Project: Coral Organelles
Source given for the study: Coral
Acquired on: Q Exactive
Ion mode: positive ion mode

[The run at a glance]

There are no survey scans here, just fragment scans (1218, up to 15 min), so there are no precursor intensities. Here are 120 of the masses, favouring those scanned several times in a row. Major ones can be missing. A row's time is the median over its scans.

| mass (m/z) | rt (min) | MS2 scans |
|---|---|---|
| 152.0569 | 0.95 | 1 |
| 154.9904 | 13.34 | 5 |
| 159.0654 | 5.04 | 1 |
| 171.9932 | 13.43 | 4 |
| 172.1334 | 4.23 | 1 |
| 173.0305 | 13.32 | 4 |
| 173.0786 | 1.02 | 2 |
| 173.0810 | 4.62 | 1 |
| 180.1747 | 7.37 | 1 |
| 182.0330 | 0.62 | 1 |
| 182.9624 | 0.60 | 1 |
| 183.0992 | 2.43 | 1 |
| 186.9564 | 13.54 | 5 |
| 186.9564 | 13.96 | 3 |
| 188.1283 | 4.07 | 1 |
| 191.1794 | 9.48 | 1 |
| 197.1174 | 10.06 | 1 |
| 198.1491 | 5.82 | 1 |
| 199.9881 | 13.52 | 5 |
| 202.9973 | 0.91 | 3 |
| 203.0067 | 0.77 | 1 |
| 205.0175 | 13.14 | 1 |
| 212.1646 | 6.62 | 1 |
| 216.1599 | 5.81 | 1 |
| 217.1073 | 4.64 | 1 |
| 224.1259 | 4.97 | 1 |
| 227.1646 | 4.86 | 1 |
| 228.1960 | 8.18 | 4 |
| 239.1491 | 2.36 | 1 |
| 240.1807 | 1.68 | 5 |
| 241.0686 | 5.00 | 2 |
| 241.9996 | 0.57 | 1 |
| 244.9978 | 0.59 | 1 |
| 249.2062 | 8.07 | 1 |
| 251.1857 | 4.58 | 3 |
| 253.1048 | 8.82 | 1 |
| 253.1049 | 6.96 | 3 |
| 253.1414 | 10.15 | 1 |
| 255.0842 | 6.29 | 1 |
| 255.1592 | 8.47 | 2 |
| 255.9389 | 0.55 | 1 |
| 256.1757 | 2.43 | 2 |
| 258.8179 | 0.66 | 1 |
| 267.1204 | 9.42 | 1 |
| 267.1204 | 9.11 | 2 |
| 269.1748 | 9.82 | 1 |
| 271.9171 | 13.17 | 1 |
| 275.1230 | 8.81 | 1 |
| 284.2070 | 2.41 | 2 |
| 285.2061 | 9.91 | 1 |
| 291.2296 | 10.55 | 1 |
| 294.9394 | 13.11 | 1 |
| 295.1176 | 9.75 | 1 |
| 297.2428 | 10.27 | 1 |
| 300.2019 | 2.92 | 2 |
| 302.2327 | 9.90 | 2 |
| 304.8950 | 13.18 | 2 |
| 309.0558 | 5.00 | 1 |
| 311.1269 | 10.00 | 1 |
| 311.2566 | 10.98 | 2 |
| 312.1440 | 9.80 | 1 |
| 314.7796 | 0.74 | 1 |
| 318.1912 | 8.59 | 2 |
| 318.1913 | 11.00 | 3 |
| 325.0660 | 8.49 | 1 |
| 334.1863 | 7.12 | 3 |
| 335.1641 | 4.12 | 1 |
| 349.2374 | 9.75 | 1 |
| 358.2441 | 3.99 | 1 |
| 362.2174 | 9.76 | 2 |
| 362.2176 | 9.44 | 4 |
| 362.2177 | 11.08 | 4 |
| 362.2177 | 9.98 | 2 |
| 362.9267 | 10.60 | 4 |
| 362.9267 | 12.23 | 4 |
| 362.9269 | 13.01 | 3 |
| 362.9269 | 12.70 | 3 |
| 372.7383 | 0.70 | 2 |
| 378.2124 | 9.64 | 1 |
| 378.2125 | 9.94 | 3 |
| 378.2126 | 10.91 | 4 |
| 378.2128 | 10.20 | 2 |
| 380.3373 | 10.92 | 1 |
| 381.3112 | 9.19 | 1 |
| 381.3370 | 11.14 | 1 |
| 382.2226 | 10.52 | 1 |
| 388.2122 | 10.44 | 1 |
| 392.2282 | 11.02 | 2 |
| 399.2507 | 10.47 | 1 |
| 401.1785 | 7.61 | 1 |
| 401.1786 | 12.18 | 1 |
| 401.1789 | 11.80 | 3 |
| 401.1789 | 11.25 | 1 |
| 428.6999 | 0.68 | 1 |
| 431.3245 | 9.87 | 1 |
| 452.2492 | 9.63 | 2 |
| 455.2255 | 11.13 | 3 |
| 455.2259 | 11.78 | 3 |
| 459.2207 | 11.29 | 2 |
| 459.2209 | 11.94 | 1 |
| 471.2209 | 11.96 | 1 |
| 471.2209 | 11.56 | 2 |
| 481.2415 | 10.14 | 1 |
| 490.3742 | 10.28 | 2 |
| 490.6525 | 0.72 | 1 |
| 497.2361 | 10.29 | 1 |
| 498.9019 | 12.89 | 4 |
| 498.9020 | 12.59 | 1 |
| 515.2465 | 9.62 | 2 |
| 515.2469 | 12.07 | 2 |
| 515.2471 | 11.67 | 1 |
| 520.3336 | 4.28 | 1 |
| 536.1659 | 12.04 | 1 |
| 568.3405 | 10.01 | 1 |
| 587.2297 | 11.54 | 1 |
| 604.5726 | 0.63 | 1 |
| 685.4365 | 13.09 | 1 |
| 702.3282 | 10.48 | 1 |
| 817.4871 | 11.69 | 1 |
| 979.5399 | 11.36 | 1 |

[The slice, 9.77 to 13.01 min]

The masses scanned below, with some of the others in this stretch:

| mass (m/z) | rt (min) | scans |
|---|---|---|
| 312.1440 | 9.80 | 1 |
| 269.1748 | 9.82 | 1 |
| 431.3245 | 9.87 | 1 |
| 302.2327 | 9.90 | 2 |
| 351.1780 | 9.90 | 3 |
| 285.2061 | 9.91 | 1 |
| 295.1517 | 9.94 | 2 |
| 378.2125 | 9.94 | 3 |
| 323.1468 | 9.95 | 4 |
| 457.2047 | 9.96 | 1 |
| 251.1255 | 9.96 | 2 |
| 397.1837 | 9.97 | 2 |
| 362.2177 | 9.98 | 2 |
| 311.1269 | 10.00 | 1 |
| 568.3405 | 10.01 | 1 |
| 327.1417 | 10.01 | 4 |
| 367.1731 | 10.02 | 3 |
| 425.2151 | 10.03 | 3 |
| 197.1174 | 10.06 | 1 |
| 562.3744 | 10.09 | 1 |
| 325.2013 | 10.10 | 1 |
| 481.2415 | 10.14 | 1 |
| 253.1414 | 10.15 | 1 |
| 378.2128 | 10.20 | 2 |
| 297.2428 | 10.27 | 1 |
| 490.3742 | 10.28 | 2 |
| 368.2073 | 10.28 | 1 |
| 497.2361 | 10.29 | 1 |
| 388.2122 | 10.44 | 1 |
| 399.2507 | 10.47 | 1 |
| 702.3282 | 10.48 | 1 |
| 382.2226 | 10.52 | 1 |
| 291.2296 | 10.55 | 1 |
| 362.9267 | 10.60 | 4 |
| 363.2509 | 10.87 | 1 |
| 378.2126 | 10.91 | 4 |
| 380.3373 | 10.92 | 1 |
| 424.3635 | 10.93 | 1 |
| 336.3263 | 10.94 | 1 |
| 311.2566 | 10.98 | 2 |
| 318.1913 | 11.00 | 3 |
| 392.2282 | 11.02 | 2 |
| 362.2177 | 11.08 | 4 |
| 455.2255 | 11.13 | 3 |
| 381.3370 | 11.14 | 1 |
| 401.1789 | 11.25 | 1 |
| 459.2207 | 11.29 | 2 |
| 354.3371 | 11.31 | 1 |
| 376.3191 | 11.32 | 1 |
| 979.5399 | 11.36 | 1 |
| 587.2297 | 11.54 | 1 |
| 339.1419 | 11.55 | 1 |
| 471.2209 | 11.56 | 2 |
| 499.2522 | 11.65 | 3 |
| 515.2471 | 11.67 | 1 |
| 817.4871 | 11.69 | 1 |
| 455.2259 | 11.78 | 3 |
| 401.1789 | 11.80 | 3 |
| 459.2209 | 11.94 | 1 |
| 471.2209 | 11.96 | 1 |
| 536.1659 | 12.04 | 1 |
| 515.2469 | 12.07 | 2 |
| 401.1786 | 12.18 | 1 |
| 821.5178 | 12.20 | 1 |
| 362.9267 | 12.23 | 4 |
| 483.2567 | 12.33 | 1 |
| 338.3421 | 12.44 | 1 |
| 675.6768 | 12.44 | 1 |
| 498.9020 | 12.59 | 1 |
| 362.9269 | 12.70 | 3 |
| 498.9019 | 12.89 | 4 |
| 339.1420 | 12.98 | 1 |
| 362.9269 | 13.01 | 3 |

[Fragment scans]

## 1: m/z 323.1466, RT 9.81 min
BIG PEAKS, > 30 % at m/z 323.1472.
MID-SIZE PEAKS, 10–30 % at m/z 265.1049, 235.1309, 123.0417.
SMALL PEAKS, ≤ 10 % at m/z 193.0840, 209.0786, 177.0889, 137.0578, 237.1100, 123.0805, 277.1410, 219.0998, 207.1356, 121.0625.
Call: C15H24NaO6+; most likely C15H24O6 as [M+Na]+. No structure assigned. (p = 0.87).
Peak assignments:
- 323.1472 C15H24NaO6+ (precursor)
- 277.1410 C14H22NaO4+
- 265.1049 C12H18NaO5+
- 237.1100 C11H18NaO4+
- 235.1309 C12H20NaO3+
- 219.0998 C11H16NaO3+
- 209.0786 C9H14NaO4+
- 207.1356 C11H20NaO2+
- 193.0840 C9H14NaO3+
- 177.0889 C9H14NaO2+
- 137.0578 C6H10NaO2+
- 121.0625 C6H10NaO+

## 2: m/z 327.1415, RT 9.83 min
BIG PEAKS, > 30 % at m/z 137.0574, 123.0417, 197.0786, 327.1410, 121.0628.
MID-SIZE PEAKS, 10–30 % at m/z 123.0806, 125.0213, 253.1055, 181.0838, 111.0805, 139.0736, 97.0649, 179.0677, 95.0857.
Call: C14H24NaO7+; most likely C14H24O7 as [M+Na]+. No structure assigned. (p = 0.73).
Peak assignments:
- 327.1410 C14H24NaO7+ (precursor)
- 253.1055 C11H18NaO5+
- 197.0786 C8H14NaO4+
- 181.0838 C8H14NaO3+
- 179.0677 C8H12NaO3+
- 139.0736 C6H12NaO2+
- 137.0574 C6H10NaO2+
- 125.0213 C4H6NaO3+
- 121.0628 C6H10NaO+
- 111.0805 C7H11O+
- 97.0649 C6H9O+
- 95.0857 C7H11+

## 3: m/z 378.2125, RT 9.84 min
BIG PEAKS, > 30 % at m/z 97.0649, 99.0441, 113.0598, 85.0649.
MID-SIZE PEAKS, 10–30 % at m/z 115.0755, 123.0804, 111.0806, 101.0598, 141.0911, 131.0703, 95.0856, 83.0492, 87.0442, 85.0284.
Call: Ion formula probably C17H32NO8+. This scan alone may not settle the call. (p = 0.85).
Peak assignments:
- 141.0911 C8H13O2+
- 131.0703 C6H11O3+
- 115.0755 C6H11O2+
- 113.0598 C6H9O2+
- 111.0806 C7H11O+
- 101.0598 C5H9O2+
- 99.0441 C5H7O2+
- 97.0649 C6H9O+
- 95.0856 C7H11+
- 87.0442 C4H7O2+
- 85.0649 C5H9O+
- 85.0284 C4H5O2+
- 83.0492 C5H7O+

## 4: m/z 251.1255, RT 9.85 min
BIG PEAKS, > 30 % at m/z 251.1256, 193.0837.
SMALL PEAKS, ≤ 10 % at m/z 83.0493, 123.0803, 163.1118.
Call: C12H20NaO4+; most likely C12H20O4 as [M+Na]+. No structure assigned. (p = 0.72).
Peak assignments:
- 251.1256 C12H20NaO4+ (precursor)
- 193.0837 C9H14NaO3+
- 163.1118 C11H15O+
- 83.0493 C5H7O+

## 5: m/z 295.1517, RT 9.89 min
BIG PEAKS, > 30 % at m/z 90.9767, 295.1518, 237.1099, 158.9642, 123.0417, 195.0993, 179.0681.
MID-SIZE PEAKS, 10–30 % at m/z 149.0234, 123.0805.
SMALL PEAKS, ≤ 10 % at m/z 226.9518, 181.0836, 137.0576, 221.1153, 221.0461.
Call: Ion formula probably C14H24NaO5+. (p = 0.58).
Peak assignments:
- 295.1518 C14H24NaO5+ (precursor)
- 237.1099 C11H18NaO4+
- 221.1153 C11H18NaO3+
- 195.0993 C9H16NaO3+
- 181.0836 C8H14NaO3+
- 179.0681 C8H12NaO3+
- 137.0576 C6H10NaO2+

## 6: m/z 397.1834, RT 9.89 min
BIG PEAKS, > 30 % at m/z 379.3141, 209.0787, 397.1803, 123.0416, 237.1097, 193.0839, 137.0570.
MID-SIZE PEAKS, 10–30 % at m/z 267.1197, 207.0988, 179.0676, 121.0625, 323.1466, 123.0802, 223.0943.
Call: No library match. Formula: undetermined.

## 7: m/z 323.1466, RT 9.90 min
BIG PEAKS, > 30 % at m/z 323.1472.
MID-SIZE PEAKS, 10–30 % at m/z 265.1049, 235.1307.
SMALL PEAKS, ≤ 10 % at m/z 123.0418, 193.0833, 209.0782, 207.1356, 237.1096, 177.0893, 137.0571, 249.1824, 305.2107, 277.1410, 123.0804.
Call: C15H24NaO6+; most likely C15H24O6 as [M+Na]+. No structure assigned. (p = 0.86).
Peak assignments:
- 323.1472 C15H24NaO6+ (precursor)
- 277.1410 C14H22NaO4+
- 265.1049 C12H18NaO5+
- 237.1096 C11H18NaO4+
- 235.1307 C12H20NaO3+
- 209.0782 C9H14NaO4+
- 207.1356 C11H20NaO2+
- 193.0833 C9H14NaO3+
- 177.0893 C9H14NaO2+
- 137.0571 C6H10NaO2+

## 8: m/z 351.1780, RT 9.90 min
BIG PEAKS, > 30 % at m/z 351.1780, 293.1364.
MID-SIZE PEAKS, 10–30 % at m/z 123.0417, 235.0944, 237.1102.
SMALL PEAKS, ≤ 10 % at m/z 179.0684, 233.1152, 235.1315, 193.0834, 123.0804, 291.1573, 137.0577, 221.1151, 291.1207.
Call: C17H28NaO6+; most likely C17H28O6 as [M+Na]+. No structure assigned. (p = 0.86).
Peak assignments:
- 351.1780 C17H28NaO6+ (precursor)
- 293.1364 C14H22NaO5+
- 291.1573 C15H24NaO4+
- 291.1207 C14H20NaO5+
- 237.1102 C11H18NaO4+
- 235.1315 C12H20NaO3+
- 235.0944 C11H16NaO4+
- 233.1152 C12H18NaO3+
- 221.1151 C11H18NaO3+
- 193.0834 C9H14NaO3+
- 179.0684 C8H12NaO3+
- 137.0577 C6H10NaO2+

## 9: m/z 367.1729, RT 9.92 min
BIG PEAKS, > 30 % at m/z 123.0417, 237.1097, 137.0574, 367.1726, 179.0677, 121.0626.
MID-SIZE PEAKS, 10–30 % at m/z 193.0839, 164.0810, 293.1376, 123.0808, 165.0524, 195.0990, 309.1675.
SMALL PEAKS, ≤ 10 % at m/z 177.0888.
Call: C17H28NaO7+; most likely C17H28O7 as [M+Na]+. No structure assigned. (p = 0.84).
Peak assignments:
- 367.1726 C17H28NaO7+ (precursor)
- 309.1675 C15H26NaO5+
- 293.1376 C16H21O5+
- 237.1097 C11H18NaO4+
- 195.0990 C9H16NaO3+
- 193.0839 C9H14NaO3+
- 179.0677 C8H12NaO3+
- 177.0888 C9H14NaO2+
- 165.0524 C7H10NaO3+
- 137.0574 C6H10NaO2+
- 121.0626 C6H10NaO+

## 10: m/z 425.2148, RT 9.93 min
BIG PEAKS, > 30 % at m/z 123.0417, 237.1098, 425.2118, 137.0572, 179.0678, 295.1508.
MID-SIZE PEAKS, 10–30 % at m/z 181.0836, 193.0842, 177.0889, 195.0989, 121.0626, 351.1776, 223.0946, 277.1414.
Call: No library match. Tentative formulas, best first: C20H34NaO8+ 0.26.

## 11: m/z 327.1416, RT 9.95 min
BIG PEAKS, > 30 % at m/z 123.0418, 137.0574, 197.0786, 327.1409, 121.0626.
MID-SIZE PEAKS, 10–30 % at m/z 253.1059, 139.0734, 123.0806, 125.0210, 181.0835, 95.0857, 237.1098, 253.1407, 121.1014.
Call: C14H24NaO7+; most likely C14H24O7 as [M+Na]+. No structure assigned. (p = 0.74).
Peak assignments:
- 327.1409 C14H24NaO7+ (precursor)
- 253.1407 C12H22NaO4+
- 253.1059 C11H18NaO5+
- 237.1098 C11H18NaO4+
- 197.0786 C8H14NaO4+
- 181.0835 C8H14NaO3+
- 139.0734 C6H12NaO2+
- 137.0574 C6H10NaO2+
- 125.0210 C4H6NaO3+
- 121.1014 C9H13+
- 121.0626 C6H10NaO+
- 95.0857 C7H11+

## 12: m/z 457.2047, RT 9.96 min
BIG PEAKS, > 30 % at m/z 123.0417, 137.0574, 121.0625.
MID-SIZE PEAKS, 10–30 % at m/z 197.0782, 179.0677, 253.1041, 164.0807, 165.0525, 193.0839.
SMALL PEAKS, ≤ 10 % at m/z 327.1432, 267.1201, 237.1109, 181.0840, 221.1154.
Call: C20H34NaO10+; most likely C20H34O10 as [M+Na]+. No structure assigned. (p = 0.85).
Peak assignments:
- 267.1201 C12H20NaO5+
- 253.1041 C11H18NaO5+
- 237.1109 C11H18NaO4+
- 221.1154 C11H18NaO3+
- 197.0782 C8H14NaO4+
- 193.0839 C9H14NaO3+
- 181.0840 C8H14NaO3+
- 179.0677 C8H12NaO3+
- 165.0525 C7H10NaO3+
- 137.0574 C6H10NaO2+
- 121.0625 C6H10NaO+

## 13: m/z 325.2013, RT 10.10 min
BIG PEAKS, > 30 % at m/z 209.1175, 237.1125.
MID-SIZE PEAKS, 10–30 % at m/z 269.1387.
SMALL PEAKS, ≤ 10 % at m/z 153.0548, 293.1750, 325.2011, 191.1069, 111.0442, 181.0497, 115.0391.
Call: Ion formula probably C18H29O5+. (p = 0.84).
Peak assignments:
- 325.2011 C18H29O5+ (precursor)
- 293.1750 C17H25O4+
- 269.1387 C14H21O5+
- 237.1125 C13H17O4+
- 209.1175 C12H17O3+
- 191.1069 C12H15O2+
- 181.0497 C9H9O4+
- 153.0548 C8H9O3+
- 111.0442 C6H7O2+

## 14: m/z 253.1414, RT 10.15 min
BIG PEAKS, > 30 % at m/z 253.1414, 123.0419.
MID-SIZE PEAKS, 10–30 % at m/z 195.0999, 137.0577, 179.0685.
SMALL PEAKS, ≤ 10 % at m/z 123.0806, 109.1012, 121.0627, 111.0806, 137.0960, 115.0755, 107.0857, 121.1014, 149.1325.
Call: C12H22NaO4+; most likely C12H22O4 as [M+Na]+. No structure assigned. (p = 0.91).
Peak assignments:
- 253.1414 C12H22NaO4+ (precursor)
- 195.0999 C9H16NaO3+
- 179.0685 C8H12NaO3+
- 149.1325 C11H17+
- 137.0960 C9H13O+
- 137.0577 C6H10NaO2+
- 121.1014 C9H13+
- 121.0627 C6H10NaO+
- 115.0755 C6H11O2+
- 111.0806 C7H11O+
- 109.1012 C8H13+
- 107.0857 C8H11+

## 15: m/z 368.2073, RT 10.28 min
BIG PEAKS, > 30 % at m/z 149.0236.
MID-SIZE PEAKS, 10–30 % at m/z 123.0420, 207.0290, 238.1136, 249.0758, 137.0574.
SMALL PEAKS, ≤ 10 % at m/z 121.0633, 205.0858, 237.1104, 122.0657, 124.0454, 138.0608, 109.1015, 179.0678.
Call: C19H30NO6+; most likely C19H26O6 as [M+NH4]+. No structure assigned. (p = 0.95). Class: Benzene and substituted derivatives.
Peak assignments:
- 205.0858 C12H13O3+
- 149.0236 C8H5O3+
- 109.1015 C8H13+

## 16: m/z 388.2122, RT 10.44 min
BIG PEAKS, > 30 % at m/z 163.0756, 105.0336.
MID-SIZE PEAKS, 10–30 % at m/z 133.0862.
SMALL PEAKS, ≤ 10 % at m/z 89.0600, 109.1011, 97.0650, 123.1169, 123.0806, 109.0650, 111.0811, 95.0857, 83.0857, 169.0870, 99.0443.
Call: Ion formula C22H30NO5+; adduct and structure open. (p = 0.98).
Peak assignments:
- 163.0756 C10H11O2+
- 123.1169 C9H15+
- 109.1011 C8H13+
- 105.0336 C7H5O+
- 97.0650 C6H9O+

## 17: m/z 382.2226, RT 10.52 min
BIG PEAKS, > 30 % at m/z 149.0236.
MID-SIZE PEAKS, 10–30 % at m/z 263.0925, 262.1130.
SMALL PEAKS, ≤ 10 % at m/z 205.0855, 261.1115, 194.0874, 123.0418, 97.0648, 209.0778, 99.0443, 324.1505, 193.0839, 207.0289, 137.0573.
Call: C20H32NO6+; most likely C20H28O6 as [M+NH4]+. No structure assigned. (p = 0.94). Class: Benzene and substituted derivatives.
Peak assignments:
- 207.0289 C10H7O5+
- 205.0855 C12H13O3+
- 149.0236 C8H5O3+
- 99.0443 C5H7O2+
- 97.0648 C6H9O+

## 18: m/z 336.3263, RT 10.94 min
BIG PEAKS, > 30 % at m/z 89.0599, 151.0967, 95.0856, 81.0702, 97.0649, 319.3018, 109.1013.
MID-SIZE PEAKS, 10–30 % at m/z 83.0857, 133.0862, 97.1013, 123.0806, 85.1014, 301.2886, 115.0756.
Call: Ion formula probably C22H42NO+. (p = 0.87).
Peak assignments:
- 301.2886 C22H37+
- 109.1013 C8H13+
- 97.1013 C7H13+
- 97.0649 C6H9O+
- 95.0856 C7H11+
- 85.1014 C6H13+
- 83.0857 C6H11+
- 81.0702 C6H9+

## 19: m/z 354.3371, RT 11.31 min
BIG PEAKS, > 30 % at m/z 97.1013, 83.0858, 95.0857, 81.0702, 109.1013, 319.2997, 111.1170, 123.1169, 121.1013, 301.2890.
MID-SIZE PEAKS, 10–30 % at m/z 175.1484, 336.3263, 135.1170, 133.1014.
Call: Ion formula C22H44NO2+; adduct and structure open. (p = 0.96).
Peak assignments:
- 336.3263 C22H42NO+
- 319.2997 C22H39O+
- 301.2890 C22H37+
- 175.1484 C13H19+
- 135.1170 C10H15+
- 133.1014 C10H13+
- 123.1169 C9H15+
- 121.1013 C9H13+
- 111.1170 C8H15+
- 109.1013 C8H13+
- 97.1013 C7H13+
- 95.0857 C7H11+
- 83.0858 C6H11+
- 81.0702 C6H9+

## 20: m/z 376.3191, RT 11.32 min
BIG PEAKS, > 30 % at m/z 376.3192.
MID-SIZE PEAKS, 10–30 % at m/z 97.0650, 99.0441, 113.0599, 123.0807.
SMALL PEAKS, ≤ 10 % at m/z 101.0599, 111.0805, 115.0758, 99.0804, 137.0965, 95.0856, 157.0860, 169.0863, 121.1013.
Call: Ion formula C22H43NNaO2+; adduct and structure open. Another ion of the same compound would help confirm this. (p = 0.94).
Peak assignments:
- 376.3192 C22H43NNaO2+ (precursor)
- 137.0965 C9H13O+
- 121.1013 C9H13+
- 115.0758 C6H11O2+
- 113.0599 C6H9O2+
- 111.0805 C7H11O+
- 101.0599 C5H9O2+
- 99.0804 C6H11O+
- 99.0441 C5H7O2+
- 97.0650 C6H9O+
- 95.0856 C7H11+

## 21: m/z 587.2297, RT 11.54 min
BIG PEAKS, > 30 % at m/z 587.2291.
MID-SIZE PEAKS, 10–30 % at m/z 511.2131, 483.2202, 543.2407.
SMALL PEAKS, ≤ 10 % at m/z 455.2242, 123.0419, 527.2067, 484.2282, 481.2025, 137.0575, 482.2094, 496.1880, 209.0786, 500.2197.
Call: Ion formula probably C35H31N4O5+. (p = 0.56).
Ranked candidates for C35H30N4O5 [M+H]+:
- C=CC1=C(C)c2cc3[nH]c(cc4nc(c5c6[nH]c(cc1n2)c(C)c6C(=O)C5C(=O)OC)C(C=CC(=O)O)=C4C)c(C)c3C=C: 0.20
- C=CC1=C(C)c2cc3[nH]c(c(C=CC4OO4)c3C)c3c4nc(cc5[nH]c(cc1n2)c(C)c5C=C)C(C)=C4C(=O)C3C(=O)OC: 0.03
- not listed: 0.77
Peak assignments:
- 587.2291 C35H31N4O5+ (precursor)
- 543.2407 C34H31N4O3+
- 527.2067 C33H27N4O3+
- 511.2131 C33H27N4O2+
- 496.1880 C29H26N3O5+
- 484.2282 C34H30NO2+
- 455.2242 C31H27N4+

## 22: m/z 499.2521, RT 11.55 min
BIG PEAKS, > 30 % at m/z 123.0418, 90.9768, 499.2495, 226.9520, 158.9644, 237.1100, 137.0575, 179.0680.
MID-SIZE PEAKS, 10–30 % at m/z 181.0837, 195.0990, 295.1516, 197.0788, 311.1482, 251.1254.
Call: Ion formula probably C23H40NaO10+. (p = 0.75).
Peak assignments:
- 499.2495 C23H40NaO10+ (precursor)
- 311.1482 C16H23O6+
- 295.1516 C14H24NaO5+
- 251.1254 C12H20NaO4+
- 237.1100 C11H18NaO4+
- 197.0788 C8H14NaO4+
- 195.0990 C9H16NaO3+
- 181.0837 C8H14NaO3+
- 179.0680 C8H12NaO3+
- 137.0575 C6H10NaO2+

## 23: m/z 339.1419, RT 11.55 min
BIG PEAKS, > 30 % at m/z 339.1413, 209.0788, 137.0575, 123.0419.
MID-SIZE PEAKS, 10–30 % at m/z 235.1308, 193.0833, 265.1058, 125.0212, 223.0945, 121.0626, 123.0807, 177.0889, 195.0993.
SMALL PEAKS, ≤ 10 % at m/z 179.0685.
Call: C15H24NaO7+; most likely C15H24O7 as [M+Na]+. No structure assigned. (p = 0.90).
Peak assignments:
- 339.1413 C15H24NaO7+ (precursor)
- 265.1058 C12H18NaO5+
- 235.1308 C12H20NaO3+
- 223.0945 C10H16NaO4+
- 209.0788 C9H14NaO4+
- 195.0993 C9H16NaO3+
- 193.0833 C9H14NaO3+
- 179.0685 C8H12NaO3+
- 177.0889 C9H14NaO2+
- 137.0575 C6H10NaO2+
- 125.0212 C4H6NaO3+
- 121.0626 C6H10NaO+

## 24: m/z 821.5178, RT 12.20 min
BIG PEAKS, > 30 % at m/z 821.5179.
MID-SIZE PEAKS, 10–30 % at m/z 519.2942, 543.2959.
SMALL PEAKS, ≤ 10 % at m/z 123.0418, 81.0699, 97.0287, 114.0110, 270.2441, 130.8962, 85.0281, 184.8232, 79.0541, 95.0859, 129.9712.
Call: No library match. Formula: undetermined. By mass alone: 97.0287 C5H5O2+, 95.0859 C7H11+, 85.0281 C4H5O2+, 81.0699 C6H9+, 79.0541 C6H7+.

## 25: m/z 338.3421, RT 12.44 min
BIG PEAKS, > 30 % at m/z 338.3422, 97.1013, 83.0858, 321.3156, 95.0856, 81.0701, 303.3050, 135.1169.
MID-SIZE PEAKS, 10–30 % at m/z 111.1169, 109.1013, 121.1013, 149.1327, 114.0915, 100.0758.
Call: Ion formula C22H44NO+; adduct and structure open. (p = 1.00). Class: Fatty Acyls. Possibly formed in the source.
Peak assignments:
- 338.3422 C22H44NO+ (precursor)
- 321.3156 C22H41O+
- 303.3050 C22H39+
- 149.1327 C11H17+
- 135.1169 C10H15+
- 121.1013 C9H13+
- 114.0915 C6H12NO+
- 111.1169 C8H15+
- 109.1013 C8H13+
- 100.0758 C5H10NO+
- 97.1013 C7H13+
- 95.0856 C7H11+
- 83.0858 C6H11+
- 81.0701 C6H9+

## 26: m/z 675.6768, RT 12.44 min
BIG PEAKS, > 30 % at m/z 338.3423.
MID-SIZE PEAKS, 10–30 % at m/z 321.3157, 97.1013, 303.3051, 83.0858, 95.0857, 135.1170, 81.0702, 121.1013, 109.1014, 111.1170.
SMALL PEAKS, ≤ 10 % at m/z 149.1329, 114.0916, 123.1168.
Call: Ion formula C44H87N2O2+; adduct and structure open. (p = 0.99). Class: Fatty Acyls.
Peak assignments:
- 338.3423 C22H44NO+
- 321.3157 C22H41O+
- 303.3051 C22H39+
- 149.1329 C11H17+
- 135.1170 C10H15+
- 123.1168 C9H15+
- 121.1013 C9H13+
- 114.0916 C6H12NO+
- 111.1170 C8H15+
- 109.1014 C8H13+
- 97.1013 C7H13+
- 95.0857 C7H11+
- 83.0858 C6H11+
- 81.0702 C6H9+

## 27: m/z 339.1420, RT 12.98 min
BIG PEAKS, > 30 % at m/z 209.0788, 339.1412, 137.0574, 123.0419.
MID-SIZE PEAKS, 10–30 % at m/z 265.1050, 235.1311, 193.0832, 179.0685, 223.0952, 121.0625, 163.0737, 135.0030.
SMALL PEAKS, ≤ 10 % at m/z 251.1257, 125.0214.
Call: C15H24NaO7+; most likely C15H24O7 as [M+Na]+. No structure assigned. (p = 0.90).
Peak assignments:
- 339.1412 C15H24NaO7+ (precursor)
- 265.1050 C12H18NaO5+
- 251.1257 C12H20NaO4+
- 235.1311 C12H20NaO3+
- 223.0952 C10H16NaO4+
- 209.0788 C9H14NaO4+
- 193.0832 C9H14NaO3+
- 179.0685 C8H12NaO3+
- 163.0737 C8H12NaO2+
- 137.0574 C6H10NaO2+
- 125.0214 C4H6NaO3+
- 121.0625 C6H10NaO+

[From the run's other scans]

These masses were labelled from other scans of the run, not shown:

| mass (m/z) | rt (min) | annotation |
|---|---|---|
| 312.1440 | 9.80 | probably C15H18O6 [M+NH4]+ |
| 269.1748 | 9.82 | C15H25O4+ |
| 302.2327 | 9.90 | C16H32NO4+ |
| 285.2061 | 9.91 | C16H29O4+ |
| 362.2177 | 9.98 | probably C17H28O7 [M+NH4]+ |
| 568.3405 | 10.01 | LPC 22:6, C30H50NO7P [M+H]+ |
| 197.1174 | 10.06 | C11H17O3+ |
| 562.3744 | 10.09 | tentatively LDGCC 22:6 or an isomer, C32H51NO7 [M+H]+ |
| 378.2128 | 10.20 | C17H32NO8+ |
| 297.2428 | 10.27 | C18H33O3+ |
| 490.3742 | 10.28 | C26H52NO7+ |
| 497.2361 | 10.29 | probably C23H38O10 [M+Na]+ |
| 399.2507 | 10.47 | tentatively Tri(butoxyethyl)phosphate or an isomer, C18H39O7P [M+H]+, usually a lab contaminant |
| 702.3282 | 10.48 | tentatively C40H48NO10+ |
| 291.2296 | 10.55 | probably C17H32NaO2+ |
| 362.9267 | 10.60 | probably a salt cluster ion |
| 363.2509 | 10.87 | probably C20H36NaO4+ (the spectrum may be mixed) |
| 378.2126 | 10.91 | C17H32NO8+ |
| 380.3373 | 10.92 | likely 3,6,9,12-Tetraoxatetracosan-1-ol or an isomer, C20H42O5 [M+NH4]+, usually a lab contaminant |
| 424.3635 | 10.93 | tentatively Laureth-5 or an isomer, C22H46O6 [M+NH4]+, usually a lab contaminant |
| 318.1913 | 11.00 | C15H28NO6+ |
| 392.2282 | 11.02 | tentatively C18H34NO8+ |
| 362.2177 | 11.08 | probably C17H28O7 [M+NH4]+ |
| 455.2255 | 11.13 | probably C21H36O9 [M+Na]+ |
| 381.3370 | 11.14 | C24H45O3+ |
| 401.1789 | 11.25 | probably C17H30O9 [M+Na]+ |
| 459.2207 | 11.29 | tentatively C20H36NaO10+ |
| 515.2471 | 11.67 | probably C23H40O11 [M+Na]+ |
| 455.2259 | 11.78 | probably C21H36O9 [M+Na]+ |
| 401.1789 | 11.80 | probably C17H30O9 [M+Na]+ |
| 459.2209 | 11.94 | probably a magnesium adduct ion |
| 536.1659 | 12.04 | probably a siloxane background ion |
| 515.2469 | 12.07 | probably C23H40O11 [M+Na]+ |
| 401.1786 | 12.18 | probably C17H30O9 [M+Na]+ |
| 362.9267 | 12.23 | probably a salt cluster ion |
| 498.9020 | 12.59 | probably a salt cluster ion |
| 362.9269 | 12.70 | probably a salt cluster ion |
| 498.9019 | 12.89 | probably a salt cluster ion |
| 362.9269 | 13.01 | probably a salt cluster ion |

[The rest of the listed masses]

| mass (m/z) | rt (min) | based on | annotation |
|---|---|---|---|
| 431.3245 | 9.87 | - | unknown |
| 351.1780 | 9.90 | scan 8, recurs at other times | probably C17H28O6 [M+Na]+ (perhaps background, or a peak's tail) |
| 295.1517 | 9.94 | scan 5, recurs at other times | tentatively C14H24NaO5+ (perhaps background, or a peak's tail) |
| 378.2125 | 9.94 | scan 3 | tentatively C17H32NO8+ |
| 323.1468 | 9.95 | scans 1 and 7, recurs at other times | probably C15H24O6 [M+Na]+ (perhaps background, or a peak's tail) |
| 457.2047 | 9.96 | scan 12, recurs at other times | probably C20H34O10 [M+Na]+ (perhaps background, or a peak's tail) |
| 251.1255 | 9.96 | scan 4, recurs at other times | probably C12H20O4 [M+Na]+ (perhaps background, or a peak's tail) |
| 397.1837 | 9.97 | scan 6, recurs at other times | unknown (perhaps background, or a peak's tail) |
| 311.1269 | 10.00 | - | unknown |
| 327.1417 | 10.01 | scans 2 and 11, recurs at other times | probably C14H24O7 [M+Na]+ (perhaps background, or a peak's tail) |
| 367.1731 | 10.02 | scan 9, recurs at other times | probably C17H28O7 [M+Na]+ (perhaps background, or a peak's tail) |
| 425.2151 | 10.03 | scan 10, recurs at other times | unknown (perhaps background, or a peak's tail) |
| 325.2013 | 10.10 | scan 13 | tentatively C18H29O5+ |
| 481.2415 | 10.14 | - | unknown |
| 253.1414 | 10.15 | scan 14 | probably C12H22O4 [M+Na]+ |
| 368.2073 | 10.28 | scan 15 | probably C19H26O6 [M+NH4]+ |
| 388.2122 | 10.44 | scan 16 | C22H30NO5+ |
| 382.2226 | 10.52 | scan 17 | probably C20H28O6 [M+NH4]+ |
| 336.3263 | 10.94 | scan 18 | tentatively C22H42NO+ |
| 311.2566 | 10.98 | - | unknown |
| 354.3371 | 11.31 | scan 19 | C22H44NO2+ |
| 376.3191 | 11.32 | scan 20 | probably C22H43NNaO2+ |
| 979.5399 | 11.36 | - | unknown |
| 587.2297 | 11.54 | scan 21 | tentatively C35H31N4O5+ |
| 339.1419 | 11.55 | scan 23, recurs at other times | probably C15H24O7 [M+Na]+ (perhaps background, or a peak's tail) |
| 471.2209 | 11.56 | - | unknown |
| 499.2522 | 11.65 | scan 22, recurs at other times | tentatively C23H40NaO10+ (perhaps background, or a peak's tail) |
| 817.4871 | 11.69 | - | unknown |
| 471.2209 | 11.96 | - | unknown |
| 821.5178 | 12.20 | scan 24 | unknown |
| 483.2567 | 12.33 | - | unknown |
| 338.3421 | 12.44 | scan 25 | C22H44NO+ |
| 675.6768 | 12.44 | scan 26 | C44H87N2O2+ |
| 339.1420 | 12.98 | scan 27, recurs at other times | probably C15H24O7 [M+Na]+ (perhaps background, or a peak's tail) |